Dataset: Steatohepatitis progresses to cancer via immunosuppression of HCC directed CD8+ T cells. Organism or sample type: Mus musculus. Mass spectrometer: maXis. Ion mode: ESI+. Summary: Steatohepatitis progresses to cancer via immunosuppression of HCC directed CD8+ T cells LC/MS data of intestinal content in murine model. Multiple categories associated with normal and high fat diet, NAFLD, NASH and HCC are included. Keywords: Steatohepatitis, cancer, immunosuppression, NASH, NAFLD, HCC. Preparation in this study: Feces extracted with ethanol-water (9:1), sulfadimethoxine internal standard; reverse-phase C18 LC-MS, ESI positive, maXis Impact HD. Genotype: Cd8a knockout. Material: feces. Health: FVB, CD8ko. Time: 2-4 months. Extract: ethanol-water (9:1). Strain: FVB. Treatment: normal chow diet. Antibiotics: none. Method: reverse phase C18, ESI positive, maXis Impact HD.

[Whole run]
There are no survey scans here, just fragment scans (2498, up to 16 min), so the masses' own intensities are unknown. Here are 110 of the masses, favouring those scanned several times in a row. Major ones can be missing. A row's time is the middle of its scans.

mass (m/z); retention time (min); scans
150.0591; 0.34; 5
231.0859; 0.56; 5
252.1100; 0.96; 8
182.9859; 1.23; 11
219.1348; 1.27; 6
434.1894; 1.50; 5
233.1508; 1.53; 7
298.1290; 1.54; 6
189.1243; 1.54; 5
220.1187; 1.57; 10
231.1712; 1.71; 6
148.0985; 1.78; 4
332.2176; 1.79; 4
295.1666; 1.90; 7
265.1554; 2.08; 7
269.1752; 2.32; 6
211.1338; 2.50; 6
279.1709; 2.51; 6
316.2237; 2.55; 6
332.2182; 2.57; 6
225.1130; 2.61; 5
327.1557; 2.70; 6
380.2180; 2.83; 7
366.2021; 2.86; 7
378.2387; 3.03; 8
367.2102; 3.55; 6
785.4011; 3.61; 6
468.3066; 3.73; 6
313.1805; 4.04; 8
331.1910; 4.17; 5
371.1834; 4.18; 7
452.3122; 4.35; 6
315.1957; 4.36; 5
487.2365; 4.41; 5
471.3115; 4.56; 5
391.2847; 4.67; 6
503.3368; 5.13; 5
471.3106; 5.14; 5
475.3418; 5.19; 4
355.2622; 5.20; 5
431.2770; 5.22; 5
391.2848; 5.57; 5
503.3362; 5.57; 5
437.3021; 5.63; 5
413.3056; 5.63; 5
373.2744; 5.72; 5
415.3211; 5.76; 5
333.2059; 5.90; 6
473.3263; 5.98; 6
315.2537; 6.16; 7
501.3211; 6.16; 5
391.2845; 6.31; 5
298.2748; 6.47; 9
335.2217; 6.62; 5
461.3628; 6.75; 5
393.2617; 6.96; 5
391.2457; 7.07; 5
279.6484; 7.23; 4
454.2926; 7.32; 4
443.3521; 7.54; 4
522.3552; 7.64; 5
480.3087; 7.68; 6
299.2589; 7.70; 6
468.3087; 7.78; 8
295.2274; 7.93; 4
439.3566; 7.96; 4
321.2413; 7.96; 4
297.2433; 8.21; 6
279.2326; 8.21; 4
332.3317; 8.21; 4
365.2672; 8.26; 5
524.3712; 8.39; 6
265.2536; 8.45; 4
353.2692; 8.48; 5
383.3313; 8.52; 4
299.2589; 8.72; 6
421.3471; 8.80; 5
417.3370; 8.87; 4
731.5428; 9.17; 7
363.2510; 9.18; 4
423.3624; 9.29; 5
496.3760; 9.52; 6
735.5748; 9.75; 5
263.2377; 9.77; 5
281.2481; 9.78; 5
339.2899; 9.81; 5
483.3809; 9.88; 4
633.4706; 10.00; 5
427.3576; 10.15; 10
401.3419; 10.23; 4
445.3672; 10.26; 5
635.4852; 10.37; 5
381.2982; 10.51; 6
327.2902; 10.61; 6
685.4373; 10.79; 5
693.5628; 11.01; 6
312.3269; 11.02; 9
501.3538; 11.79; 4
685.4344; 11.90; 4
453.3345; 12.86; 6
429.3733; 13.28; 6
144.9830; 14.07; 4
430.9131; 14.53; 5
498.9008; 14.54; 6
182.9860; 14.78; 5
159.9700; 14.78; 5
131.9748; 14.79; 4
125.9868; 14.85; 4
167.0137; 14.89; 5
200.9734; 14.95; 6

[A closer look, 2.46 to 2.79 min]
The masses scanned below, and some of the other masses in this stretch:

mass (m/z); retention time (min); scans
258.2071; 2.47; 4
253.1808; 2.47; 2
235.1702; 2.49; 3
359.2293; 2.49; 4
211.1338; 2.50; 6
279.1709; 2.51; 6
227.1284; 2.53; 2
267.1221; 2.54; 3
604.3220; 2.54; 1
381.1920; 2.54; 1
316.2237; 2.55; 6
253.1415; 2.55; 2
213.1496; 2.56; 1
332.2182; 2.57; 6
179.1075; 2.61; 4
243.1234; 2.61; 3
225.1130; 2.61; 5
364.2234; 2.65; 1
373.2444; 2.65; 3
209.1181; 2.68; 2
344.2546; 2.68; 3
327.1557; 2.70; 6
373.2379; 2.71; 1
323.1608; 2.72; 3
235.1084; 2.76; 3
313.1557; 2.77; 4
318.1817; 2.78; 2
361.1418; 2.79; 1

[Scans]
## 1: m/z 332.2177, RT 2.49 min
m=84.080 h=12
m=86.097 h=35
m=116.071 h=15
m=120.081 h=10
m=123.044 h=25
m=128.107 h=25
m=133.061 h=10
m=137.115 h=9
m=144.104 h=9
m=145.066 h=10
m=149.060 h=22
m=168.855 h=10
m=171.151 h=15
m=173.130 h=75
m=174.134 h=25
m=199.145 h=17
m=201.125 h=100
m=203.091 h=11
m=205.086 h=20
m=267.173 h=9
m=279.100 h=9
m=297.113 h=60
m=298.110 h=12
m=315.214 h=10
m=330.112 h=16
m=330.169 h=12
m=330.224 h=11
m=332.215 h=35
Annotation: C15H30N3O5+; most likely C15H29N3O5 as [M+H]+. No structure assigned. A better scan would help confirm this.
Assigned peaks: 332.215 C15H30N3O5+ precursor | 267.173 C14H23N2O3+ | 203.091 C9H15O5+ loss of C6H15N3 | 201.125 C9H17N2O3+ loss of C6H13NO2 | 199.145 C10H19N2O2+ loss of C5H11NO3 | 173.130 C8H17N2O2+ loss of C7H13NO3 | 171.151 C9H19N2O+ loss of C6H11NO4 | 149.060 C9H9O2+ | 145.066 C10H9O+ | 133.061 C4H9N2O3+ loss of C11H21NO2 | 128.107 C7H14NO+ | 123.044 C7H7O2+ | 120.081 C8H10N+ | 116.071 C5H10NO2+ | 86.097 C5H12N+ | 84.080 C5H10N+
Structure candidates for C15H29N3O5 [M+H]+, most likely first: Ser-Leu-Leu, CC(C)CC(NC(=O)C(CC(C)C)NC(=O)C(N)CO)C(=O)O (0.14) | Ser-Ile-Ile, CCC(C)C(NC(=O)C(NC(=O)C(N)CO)C(C)CC)C(=O)O (0.10) | Ser-Ile-Leu, CCC(C)C(NC(=O)C(N)CO)C(=O)NC(CC(C)C)C(=O)O (0.08) | Ser-Leu-Ile, CCC(C)C(NC(=O)C(CC(C)C)NC(=O)C(N)CO)C(=O)O (0.05) | Thr-Val-Leu, CC(C)CC(NC(=O)C(NC(=O)C(N)C(C)O)C(C)C)C(=O)O (0.05) | none of these (0.58)

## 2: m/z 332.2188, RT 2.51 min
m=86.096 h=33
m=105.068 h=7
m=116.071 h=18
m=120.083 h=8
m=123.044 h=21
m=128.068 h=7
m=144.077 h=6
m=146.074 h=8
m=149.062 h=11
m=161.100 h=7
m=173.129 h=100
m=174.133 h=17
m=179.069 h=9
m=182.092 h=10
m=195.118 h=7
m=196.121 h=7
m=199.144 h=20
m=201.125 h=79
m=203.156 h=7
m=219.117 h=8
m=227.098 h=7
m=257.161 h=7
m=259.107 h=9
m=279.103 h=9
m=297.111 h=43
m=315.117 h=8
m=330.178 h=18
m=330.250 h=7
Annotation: Ion formula probably C15H30N3O5+.
Assigned peaks: 203.156 C13H19N2+ | 201.125 C9H17N2O3+ loss of C6H13NO2 | 199.144 C10H19N2O2+ loss of C5H11NO3 | 182.092 C8H12N3O2+ | 173.129 C8H17N2O2+ loss of C7H13NO3 | 144.077 C5H10N3O2+ loss of C10H20O3 | 123.044 C7H7O2+ | 116.071 C5H10NO2+ | 86.096 C5H12N+
Structure candidates for C15H29N3O5 [M+H]+, most likely first: Ser-Leu-Leu, CC(C)CC(NC(=O)C(CC(C)C)NC(=O)C(N)CO)C(=O)O (0.15) | Ser-Ile-Ile, CCC(C)C(NC(=O)C(NC(=O)C(N)CO)C(C)CC)C(=O)O (0.11) | Thr-Val-Leu, CC(C)CC(NC(=O)C(NC(=O)C(N)C(C)O)C(C)C)C(=O)O (0.10) | Ser-Ile-Leu, CCC(C)C(NC(=O)C(N)CO)C(=O)NC(CC(C)C)C(=O)O (0.08) | Ser-Leu-Ile, CCC(C)C(NC(=O)C(CC(C)C)NC(=O)C(N)CO)C(=O)O (0.05) | none of these (0.51)

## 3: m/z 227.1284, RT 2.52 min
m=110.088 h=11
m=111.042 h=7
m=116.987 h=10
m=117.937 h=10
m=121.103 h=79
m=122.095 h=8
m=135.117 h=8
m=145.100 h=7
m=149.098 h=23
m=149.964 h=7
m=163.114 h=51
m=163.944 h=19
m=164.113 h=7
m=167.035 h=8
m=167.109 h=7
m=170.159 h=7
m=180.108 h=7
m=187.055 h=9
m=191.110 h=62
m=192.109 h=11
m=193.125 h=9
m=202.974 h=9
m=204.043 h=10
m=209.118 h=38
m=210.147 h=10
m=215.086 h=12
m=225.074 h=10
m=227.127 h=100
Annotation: The ion is C12H19O4+.

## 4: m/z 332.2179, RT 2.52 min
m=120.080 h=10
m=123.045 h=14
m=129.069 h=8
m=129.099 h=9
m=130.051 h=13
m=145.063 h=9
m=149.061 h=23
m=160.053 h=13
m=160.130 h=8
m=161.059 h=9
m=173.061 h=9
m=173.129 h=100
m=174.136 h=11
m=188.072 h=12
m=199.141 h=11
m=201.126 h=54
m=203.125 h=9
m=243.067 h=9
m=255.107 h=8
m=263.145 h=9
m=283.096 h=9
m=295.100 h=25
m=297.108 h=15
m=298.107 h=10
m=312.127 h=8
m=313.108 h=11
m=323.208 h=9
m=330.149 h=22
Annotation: C15H30N3O5+; most likely C15H29N3O5 as [M+H]+. No structure assigned. A better scan would help confirm this.
Assigned peaks: 173.129 C8H17N2O2+ loss of C7H13NO3 | 173.061 C11H9O2+ | 149.061 C9H9O2+ | 130.051 C5H8NO3+ | 129.069 C10H9+ | 123.045 C7H7O2+ | 120.080 C8H10N+
Structure candidates for C15H29N3O5 [M+H]+, most likely first: Ser-Leu-Leu, CC(C)CC(NC(=O)C(CC(C)C)NC(=O)C(N)CO)C(=O)O (0.14) | Ser-Ile-Ile, CCC(C)C(NC(=O)C(NC(=O)C(N)CO)C(C)CC)C(=O)O (0.09) | Thr-Val-Leu, CC(C)CC(NC(=O)C(NC(=O)C(N)C(C)O)C(C)C)C(=O)O (0.06) | Ser-Ile-Leu, CCC(C)C(NC(=O)C(N)CO)C(=O)NC(CC(C)C)C(=O)O (0.06) | Ser-Leu-Ile, CCC(C)C(NC(=O)C(CC(C)C)NC(=O)C(N)CO)C(=O)O (0.05) | none of these (0.60)

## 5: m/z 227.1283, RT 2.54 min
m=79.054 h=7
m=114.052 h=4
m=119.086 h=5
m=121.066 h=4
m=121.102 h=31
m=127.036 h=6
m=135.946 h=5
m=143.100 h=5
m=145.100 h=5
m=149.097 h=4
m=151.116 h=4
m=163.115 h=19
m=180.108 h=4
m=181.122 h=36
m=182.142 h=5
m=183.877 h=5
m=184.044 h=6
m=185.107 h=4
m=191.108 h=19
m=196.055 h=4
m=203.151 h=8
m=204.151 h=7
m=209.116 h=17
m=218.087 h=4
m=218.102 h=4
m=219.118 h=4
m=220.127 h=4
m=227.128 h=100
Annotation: C12H19O4+; most likely C12H18O4 as [M+H]+. No structure assigned.
Assigned peaks: 227.128 C12H19O4+ precursor | 209.116 C12H17O3+ loss of H2O | 191.108 C12H15O2+ loss of 2 H2O | 181.122 C11H17O2+ loss of CH2O2 | 149.097 C10H13O+ loss of C2H6O3 | 121.102 C9H13+ loss of C3H6O4 | 121.066 C8H9O+ loss of C4H10O3 | 119.086 C9H11+ loss of C3H8O4 | 79.054 C6H7+ loss of C6H12O4

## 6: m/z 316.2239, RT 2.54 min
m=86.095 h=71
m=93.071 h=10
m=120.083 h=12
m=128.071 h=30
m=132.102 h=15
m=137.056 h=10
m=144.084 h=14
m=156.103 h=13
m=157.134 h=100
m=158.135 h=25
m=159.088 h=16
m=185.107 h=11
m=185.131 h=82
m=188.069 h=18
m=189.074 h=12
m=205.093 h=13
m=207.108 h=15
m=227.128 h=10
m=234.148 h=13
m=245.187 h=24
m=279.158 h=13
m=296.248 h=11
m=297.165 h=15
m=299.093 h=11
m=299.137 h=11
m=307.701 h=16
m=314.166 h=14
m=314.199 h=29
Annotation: Ion formula probably C15H30N3O4+.
Assigned peaks: 245.187 C12H25N2O3+ loss of C3H5NO | 234.148 C14H20NO2+ | 227.128 C12H19O4+ loss of C3H11N3 | 185.107 C12H13N2+ | 157.134 C8H17N2O+ loss of C7H13NO3 | 156.103 C8H14NO2+ loss of C7H16N2O2 | 137.056 C3H9N2O4+ loss of C12H21N | 132.102 C6H14NO2+ loss of C9H16N2O2 | 128.071 C6H10NO2+ loss of C9H20N2O2 | 93.071 C7H9+ | 86.095 C5H12N+
Structure candidates for C15H29N3O4 [M+H]+, most likely first: Leu-Ala-Leu, CC(C)CC(N)C(=O)NC(C)C(=O)NC(CC(C)C)C(=O)O (0.14) | Ala-Leu-Leu, CC(C)CC(NC(=O)C(CC(C)C)NC(=O)C(C)N)C(=O)O (0.08) | Ala-Ile-Ile, CCC(C)C(NC(=O)C(NC(=O)C(C)N)C(C)CC)C(=O)O (0.08) | Ala-Ile-Leu, CCC(C)C(NC(=O)C(C)N)C(=O)NC(CC(C)C)C(=O)O (0.06) | Ala-Leu-Ile, CCC(C)C(NC(=O)C(CC(C)C)NC(=O)C(C)N)C(=O)O (0.04) | none of these (0.60)

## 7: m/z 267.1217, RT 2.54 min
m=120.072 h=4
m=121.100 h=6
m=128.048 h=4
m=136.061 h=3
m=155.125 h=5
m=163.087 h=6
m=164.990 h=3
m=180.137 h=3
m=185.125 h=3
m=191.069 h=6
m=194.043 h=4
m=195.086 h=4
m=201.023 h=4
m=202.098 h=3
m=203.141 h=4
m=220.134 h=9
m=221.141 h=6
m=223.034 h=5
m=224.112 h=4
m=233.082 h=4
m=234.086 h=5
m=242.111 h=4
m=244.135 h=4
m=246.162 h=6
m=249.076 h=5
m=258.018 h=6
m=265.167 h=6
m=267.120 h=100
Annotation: The ion is C12H20NaO5+. This ion alone may not settle the call.

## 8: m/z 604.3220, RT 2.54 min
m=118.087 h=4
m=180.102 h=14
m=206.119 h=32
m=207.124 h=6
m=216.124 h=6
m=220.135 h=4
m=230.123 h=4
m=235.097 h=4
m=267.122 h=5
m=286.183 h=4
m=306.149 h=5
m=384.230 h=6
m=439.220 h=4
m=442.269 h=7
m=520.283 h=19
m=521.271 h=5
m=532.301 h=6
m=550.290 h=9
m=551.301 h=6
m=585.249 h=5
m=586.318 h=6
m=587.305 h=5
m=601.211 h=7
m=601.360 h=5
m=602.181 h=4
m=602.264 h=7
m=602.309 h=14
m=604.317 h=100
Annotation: Neutral losses: 3 H2O to 550.290, C6H10O5 to 442.269. Fragments with one fitting formula: 118.087 C5H12NO2+. Formula: undetermined. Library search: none.

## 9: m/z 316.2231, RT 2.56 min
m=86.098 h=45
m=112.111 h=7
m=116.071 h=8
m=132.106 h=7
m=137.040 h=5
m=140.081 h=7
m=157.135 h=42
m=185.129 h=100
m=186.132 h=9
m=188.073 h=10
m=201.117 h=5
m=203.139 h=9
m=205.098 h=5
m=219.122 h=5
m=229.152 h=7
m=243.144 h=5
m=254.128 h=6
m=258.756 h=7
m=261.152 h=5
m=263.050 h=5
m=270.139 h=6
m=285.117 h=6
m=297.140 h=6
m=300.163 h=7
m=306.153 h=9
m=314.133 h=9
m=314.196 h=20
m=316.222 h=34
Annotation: Ion formula probably C15H30N3O4+.
Assigned peaks: 316.222 C15H30N3O4+ precursor | 203.139 C9H19N2O3+ loss of C6H11NO | 185.129 C9H17N2O2+ loss of C6H13NO2 | 157.135 C8H17N2O+ loss of C7H13NO3 | 140.081 C6H10N3O+ loss of C9H20O3 | 116.071 C5H10NO2+ | 86.098 C5H12N+
Structure candidates for C15H29N3O4 [M+H]+, most likely first: Leu-Ala-Leu, CC(C)CC(N)C(=O)NC(C)C(=O)NC(CC(C)C)C(=O)O (0.15) | Ile-Ala-Ile, CCC(C)C(N)C(=O)NC(C)C(=O)NC(C(=O)O)C(C)CC (0.06) | Ala-Leu-Leu, CC(C)CC(NC(=O)C(CC(C)C)NC(=O)C(C)N)C(=O)O (0.06) | Ala-Ile-Ile, CCC(C)C(NC(=O)C(NC(=O)C(C)N)C(C)CC)C(=O)O (0.06) | Ala-Leu-Ile, CCC(C)C(NC(=O)C(CC(C)C)NC(=O)C(C)N)C(=O)O (0.05) | none of these (0.62)

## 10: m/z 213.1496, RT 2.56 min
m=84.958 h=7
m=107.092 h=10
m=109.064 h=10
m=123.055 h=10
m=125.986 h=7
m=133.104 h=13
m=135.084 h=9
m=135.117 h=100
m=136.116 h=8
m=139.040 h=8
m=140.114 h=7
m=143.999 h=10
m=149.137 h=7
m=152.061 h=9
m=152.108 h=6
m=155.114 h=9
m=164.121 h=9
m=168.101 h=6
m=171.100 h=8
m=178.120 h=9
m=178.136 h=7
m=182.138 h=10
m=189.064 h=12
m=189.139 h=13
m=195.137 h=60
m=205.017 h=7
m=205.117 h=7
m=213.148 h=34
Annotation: C12H21O3+; most likely C12H20O3 as [M+H]+. No structure assigned.
Assigned peaks: 213.148 C12H21O3+ precursor | 195.137 C12H19O2+ loss of H2O | 171.100 C9H15O3+ loss of C3H6 | 135.117 C10H15+ loss of C2H6O3 | 109.064 C7H9O+ loss of C5H12O2
Structure candidates for C12H20O3 [M+H]+, most likely first: Dihydrojasmonic Acid, CCCCCC1C(=O)CCC1CC(=O)O (0.25) | C=C(C)C1CC(OC(C)=O)C(C)(C)C1O (0.05) | COC(=O)C12CCC(C)(C(O)C1)C2(C)C (0.05) | none of these (0.65)

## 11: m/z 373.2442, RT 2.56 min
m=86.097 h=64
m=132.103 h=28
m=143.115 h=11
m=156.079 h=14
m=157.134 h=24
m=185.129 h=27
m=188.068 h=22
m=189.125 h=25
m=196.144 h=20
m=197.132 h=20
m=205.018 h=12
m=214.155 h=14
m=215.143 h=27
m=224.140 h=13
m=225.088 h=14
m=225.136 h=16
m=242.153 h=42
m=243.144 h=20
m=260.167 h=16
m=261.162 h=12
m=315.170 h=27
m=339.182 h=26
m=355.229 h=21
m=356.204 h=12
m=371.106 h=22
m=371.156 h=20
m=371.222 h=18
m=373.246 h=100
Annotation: Ion formula probably C17H33N4O5+. A better scan would help confirm this.
Assigned peaks: 373.246 C17H33N4O5+ precursor | 261.162 C15H21N2O2+ | 260.167 C16H22NO2+ | 243.144 C10H19N4O3+ loss of C7H14O2 | 225.136 C10H17N4O2+ loss of C7H16O3 | 224.140 C11H18N3O2+ loss of C6H15NO3 | 215.143 C15H19O+ | 214.155 C10H20N3O2+ loss of C7H13NO3 | 197.132 C15H17+ | 196.144 C10H18N3O+ loss of C7H15NO4 | 189.125 C8H17N2O3+ loss of C9H16N2O2 | 188.068 C6H10N3O4+ loss of C11H23NO | 185.129 C9H17N2O2+ loss of C8H16N2O3 | 157.134 C8H17N2O+ | 132.103 C6H14NO2+ | 86.097 C5H12N+
Structure candidates for C17H32N4O5 [M+H]+, most likely first: Ile-Gln-Ile, CCC(C)C(N)C(=O)NC(CCC(N)=O)C(=O)NC(C(=O)O)C(C)CC (0.04) | Leu-Gln-Leu, CC(C)CC(N)C(=O)NC(CCC(N)=O)C(=O)NC(CC(C)C)C(=O)O (0.03) | Leu-Gln-Ile, CCC(C)C(NC(=O)C(CCC(N)=O)NC(=O)C(N)CC(C)C)C(=O)O (0.03) | none of these (0.90)

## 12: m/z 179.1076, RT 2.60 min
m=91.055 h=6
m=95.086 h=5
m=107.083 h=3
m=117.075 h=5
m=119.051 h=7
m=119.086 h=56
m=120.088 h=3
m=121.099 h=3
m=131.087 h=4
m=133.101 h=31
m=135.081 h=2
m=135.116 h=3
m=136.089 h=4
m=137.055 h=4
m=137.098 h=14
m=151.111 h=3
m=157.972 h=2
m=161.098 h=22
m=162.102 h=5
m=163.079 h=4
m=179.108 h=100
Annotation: C11H15O2+; most likely C11H14O2 as [M+H]+. No structure assigned.
Assigned peaks: 179.108 C11H15O2+ precursor | 151.111 C10H15O+ loss of CO | 135.116 C10H15+ loss of CO2 | 135.081 C9H11O+ loss of C2H4O | 133.101 C10H13+ loss of CH2O2 | 131.087 C10H11+ loss of CH4O2 | 119.086 C9H11+ loss of C2H4O2 | 95.086 C7H11+ loss of C4H4O2 | 91.055 C7H7+ loss of C4H8O2

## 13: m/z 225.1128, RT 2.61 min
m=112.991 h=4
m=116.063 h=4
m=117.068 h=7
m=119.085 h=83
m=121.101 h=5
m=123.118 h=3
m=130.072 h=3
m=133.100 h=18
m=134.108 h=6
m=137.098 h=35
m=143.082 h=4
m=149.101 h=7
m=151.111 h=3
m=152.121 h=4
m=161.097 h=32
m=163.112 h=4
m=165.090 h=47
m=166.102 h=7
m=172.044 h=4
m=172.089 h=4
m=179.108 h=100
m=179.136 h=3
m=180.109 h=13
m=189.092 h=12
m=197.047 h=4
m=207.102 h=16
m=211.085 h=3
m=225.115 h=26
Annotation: The ion is C12H17O4+.
Assigned peaks: 225.115 C12H17O4+ precursor | 207.102 C12H15O3+ loss of H2O | 189.092 C12H13O2+ loss of 2 H2O | 179.108 C11H15O2+ loss of CH2O2 | 163.112 C11H15O+ loss of CH2O3 | 161.097 C11H13O+ loss of CH2O2 + H2O | 133.100 C10H13+ loss of C2H4O4 | 121.101 C9H13+ loss of C3H4O4 | 119.085 C9H11+ loss of C3H6O4

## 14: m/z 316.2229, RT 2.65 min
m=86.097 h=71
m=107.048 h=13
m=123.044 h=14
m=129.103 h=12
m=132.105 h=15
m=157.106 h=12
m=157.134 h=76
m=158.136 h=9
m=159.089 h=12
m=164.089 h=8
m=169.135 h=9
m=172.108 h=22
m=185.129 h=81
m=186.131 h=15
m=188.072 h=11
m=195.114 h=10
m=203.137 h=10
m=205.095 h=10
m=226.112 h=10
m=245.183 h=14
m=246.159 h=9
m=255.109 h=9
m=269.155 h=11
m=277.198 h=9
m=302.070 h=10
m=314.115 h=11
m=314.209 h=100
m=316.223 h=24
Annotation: C15H30N3O4+; most likely C15H29N3O4 as [M+H]+. No structure assigned.
Assigned peaks: 316.223 C15H30N3O4+ precursor | 246.159 C14H20N3O+ | 185.129 C9H17N2O2+ loss of C6H13NO2 | 172.108 C7H14N3O2+ loss of C8H16O2 | 169.135 C9H17N2O+ loss of C6H13NO3 | 157.134 C8H17N2O+ loss of C7H13NO3 | 129.103 C6H13N2O+ loss of C9H17NO3 | 123.044 C7H7O2+ | 86.097 C5H12N+
Structure candidates for C15H29N3O4 [M+H]+, most likely first: Ala-Leu-Leu, CC(C)CC(NC(=O)C(CC(C)C)NC(=O)C(C)N)C(=O)O (0.06) | Ala-Ile-Ile, CCC(C)C(NC(=O)C(NC(=O)C(C)N)C(C)CC)C(=O)O (0.04) | Ala-Leu-Ile, CCC(C)C(NC(=O)C(CC(C)C)NC(=O)C(C)N)C(=O)O (0.03) | Ala-Ile-Leu, CCC(C)C(NC(=O)C(C)N)C(=O)NC(CC(C)C)C(=O)O (0.03) | none of these (0.84)

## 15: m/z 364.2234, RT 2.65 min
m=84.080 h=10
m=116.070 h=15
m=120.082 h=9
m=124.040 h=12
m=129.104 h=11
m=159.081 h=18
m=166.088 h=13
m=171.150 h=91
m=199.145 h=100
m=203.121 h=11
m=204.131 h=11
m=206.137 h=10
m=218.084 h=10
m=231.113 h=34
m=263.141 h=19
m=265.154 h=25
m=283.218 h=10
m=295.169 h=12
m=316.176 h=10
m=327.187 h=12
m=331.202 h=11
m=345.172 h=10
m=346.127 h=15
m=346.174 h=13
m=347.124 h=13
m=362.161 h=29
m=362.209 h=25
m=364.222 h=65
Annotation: Ion formula probably C19H30N3O4+.
Assigned peaks: 364.222 C19H30N3O4+ precursor | 265.154 C14H21N2O3+ loss of C5H9NO | 263.141 C14H19N2O3+ loss of C5H11NO | 231.113 C13H15N2O2+ loss of C6H15NO2 | 199.145 C10H19N2O2+ loss of C9H11NO2 | 171.150 C9H19N2O+ loss of C10H11NO3 | 166.088 C9H12NO2+ loss of C10H18N2O2 | 159.081 C11H11O+ | 129.104 C6H13N2O+ | 124.040 C6H6NO2+ | 120.082 C8H10N+ | 116.070 C5H10NO2+ | 84.080 C5H10N+
Structure candidates for C19H29N3O4 [M+H]+, most likely first: Val-Val-Phe, CC(C)C(N)C(=O)NC(C(=O)NC(Cc1ccccc1)C(=O)O)C(C)C (0.20) | CC(=O)NC(CCCCN(C)C)C(=O)NC(Cc1ccccc1)C(=O)O (in silico) (0.04) | none of these (0.76)

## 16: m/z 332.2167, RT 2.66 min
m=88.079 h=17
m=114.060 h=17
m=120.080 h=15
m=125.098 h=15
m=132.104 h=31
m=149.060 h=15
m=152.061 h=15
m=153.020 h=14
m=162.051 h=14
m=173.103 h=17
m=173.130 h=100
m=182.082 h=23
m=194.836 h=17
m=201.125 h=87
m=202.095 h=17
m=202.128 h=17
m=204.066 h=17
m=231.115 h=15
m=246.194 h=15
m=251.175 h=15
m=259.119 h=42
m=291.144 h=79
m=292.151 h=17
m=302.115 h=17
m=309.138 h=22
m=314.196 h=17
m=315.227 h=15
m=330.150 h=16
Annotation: Ion formula probably C15H30N3O5+. A better scan would help confirm this.

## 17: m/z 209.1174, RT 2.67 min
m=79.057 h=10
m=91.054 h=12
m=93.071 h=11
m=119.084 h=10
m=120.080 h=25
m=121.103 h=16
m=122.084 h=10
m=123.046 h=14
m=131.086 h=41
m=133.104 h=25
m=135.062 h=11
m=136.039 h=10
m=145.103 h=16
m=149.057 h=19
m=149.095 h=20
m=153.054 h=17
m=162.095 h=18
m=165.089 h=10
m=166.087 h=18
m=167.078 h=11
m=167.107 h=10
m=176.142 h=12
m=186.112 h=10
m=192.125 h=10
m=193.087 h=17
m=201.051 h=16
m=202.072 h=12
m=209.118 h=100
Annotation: Neutral losses: C2H2O to 167.107, C4H8 to 153.054. Fragments with one fitting formula: 123.046 C7H7O2+, 93.071 C7H9+. Formula: undetermined. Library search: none.

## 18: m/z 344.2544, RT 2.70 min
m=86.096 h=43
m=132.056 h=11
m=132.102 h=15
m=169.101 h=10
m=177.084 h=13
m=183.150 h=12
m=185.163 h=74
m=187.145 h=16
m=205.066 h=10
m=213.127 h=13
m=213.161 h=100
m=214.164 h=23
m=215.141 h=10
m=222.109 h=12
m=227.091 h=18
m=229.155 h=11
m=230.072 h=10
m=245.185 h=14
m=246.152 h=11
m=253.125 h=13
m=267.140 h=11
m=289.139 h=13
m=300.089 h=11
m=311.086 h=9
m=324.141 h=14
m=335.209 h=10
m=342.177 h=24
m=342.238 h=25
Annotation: Ion formula probably C17H34N3O4+.

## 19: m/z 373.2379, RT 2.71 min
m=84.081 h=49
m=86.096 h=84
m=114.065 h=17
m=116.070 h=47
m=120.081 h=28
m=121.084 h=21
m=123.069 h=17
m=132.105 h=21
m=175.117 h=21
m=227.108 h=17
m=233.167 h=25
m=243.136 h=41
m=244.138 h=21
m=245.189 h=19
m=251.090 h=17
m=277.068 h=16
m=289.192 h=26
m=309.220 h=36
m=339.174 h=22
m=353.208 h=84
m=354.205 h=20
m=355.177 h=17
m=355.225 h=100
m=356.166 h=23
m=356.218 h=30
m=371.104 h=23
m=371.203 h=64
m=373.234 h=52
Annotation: Neutral losses: CH2O2 + H2O to 309.220. Fragments with one fitting formula: 120.081 C8H10N+, 116.070 C5H10NO2+, 114.065 C4H8N3O+, 86.096 C5H12N+, 84.081 C5H10N+. Possible markers: 120.081 (phenylalanine immonium), 86.096 (leucine or isoleucine immonium), 84.081 (lysine or pipecolate immonium). Formula: undetermined. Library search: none.

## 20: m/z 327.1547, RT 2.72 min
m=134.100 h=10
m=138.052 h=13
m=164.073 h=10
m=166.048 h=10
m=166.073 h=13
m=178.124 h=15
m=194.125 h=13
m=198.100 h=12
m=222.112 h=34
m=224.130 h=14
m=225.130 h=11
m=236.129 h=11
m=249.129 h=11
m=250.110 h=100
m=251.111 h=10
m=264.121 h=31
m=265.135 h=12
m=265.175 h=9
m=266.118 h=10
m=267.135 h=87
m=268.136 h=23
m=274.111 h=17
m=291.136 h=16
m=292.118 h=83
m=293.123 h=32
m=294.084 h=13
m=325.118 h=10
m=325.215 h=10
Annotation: Neutral losses: H2O + NH3 to 292.118, C2H4O2 to 267.135. Tentative formulas, best first: C15H23N2O6+ 0.19. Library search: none.

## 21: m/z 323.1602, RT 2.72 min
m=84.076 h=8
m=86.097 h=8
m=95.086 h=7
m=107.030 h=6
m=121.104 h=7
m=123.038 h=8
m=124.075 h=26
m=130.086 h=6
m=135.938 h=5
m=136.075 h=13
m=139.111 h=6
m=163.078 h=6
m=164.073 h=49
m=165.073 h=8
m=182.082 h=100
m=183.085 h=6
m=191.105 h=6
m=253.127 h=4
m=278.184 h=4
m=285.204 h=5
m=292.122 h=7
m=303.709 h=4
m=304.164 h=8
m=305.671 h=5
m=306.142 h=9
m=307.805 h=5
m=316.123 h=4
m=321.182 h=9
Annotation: Ion formula probably C16H23N2O5+. A better scan would help confirm this.
Assigned peaks: 182.082 C9H12NO3+ loss of C7H11NO2 | 139.111 C9H15O+ loss of C7H8N2O4 | 136.075 C8H10NO+ loss of C8H13NO4 | 130.086 C6H12NO2+ loss of C10H11NO3 | 124.075 C7H10NO+ loss of C9H13NO4 | 95.086 C7H11+ | 86.097 C5H12N+

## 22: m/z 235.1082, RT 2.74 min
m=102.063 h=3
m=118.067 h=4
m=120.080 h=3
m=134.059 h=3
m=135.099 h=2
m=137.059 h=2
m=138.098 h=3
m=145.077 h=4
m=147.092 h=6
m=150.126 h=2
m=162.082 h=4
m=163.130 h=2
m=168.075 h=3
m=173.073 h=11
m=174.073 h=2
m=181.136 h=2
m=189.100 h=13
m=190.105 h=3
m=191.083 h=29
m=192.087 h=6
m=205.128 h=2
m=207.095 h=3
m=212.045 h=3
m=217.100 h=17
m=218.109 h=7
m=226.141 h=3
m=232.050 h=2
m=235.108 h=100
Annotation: C12H15N2O3+; most likely C12H14N2O3 as [M+H]+. No structure assigned.
Assigned peaks: 235.108 C12H15N2O3+ precursor | 191.083 C10H11N2O2+ loss of C2H4O | 173.073 C10H9N2O+ loss of C2H6O2 | 147.092 C9H11N2+ loss of C3H4O3 | 145.077 C9H9N2+ loss of C3H6O3 | 137.059 C8H9O2+ loss of C4H6N2O | 134.059 C8H8NO+ loss of C4H7NO2 | 120.080 C8H10N+ loss of C4H5NO3

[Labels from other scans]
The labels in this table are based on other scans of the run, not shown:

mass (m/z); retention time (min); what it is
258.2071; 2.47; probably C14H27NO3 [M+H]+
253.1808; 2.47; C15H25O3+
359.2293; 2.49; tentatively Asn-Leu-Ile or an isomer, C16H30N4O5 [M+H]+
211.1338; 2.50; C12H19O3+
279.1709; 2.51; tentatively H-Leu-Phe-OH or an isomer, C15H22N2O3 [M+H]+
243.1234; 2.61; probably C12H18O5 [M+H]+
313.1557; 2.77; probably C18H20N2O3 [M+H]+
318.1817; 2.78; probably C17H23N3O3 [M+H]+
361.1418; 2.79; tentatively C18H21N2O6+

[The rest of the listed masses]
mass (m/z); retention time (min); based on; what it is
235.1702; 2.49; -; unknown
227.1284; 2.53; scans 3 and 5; probably C12H18O4 [M+H]+
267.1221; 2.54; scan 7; probably C12H20NaO5+
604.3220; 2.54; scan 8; unknown
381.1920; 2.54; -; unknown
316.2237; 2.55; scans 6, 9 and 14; probably C15H29N3O4 [M+H]+
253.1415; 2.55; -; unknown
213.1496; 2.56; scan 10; probably C12H20O3 [M+H]+
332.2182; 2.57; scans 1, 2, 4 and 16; probably C15H29N3O5 [M+H]+
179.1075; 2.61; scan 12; probably C11H14O2 [M+H]+
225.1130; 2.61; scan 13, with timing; probably [M+H-H2O]+ of the molecule that gives 243.1234 (C12H18O5)
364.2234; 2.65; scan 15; tentatively C19H30N3O4+
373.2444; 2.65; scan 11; tentatively C17H33N4O5+
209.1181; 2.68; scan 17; unknown
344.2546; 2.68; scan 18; tentatively C17H34N3O4+
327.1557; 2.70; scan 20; unknown
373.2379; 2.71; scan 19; unknown
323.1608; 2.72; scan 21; tentatively C16H23N2O5+
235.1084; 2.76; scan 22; probably C12H14N2O3 [M+H]+

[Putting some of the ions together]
- At 2.61 min, 2 masses probably come from one molecule, C12H18O5: 243.1234 [M+H]+ and 225.1130 [M+H-H2O]+.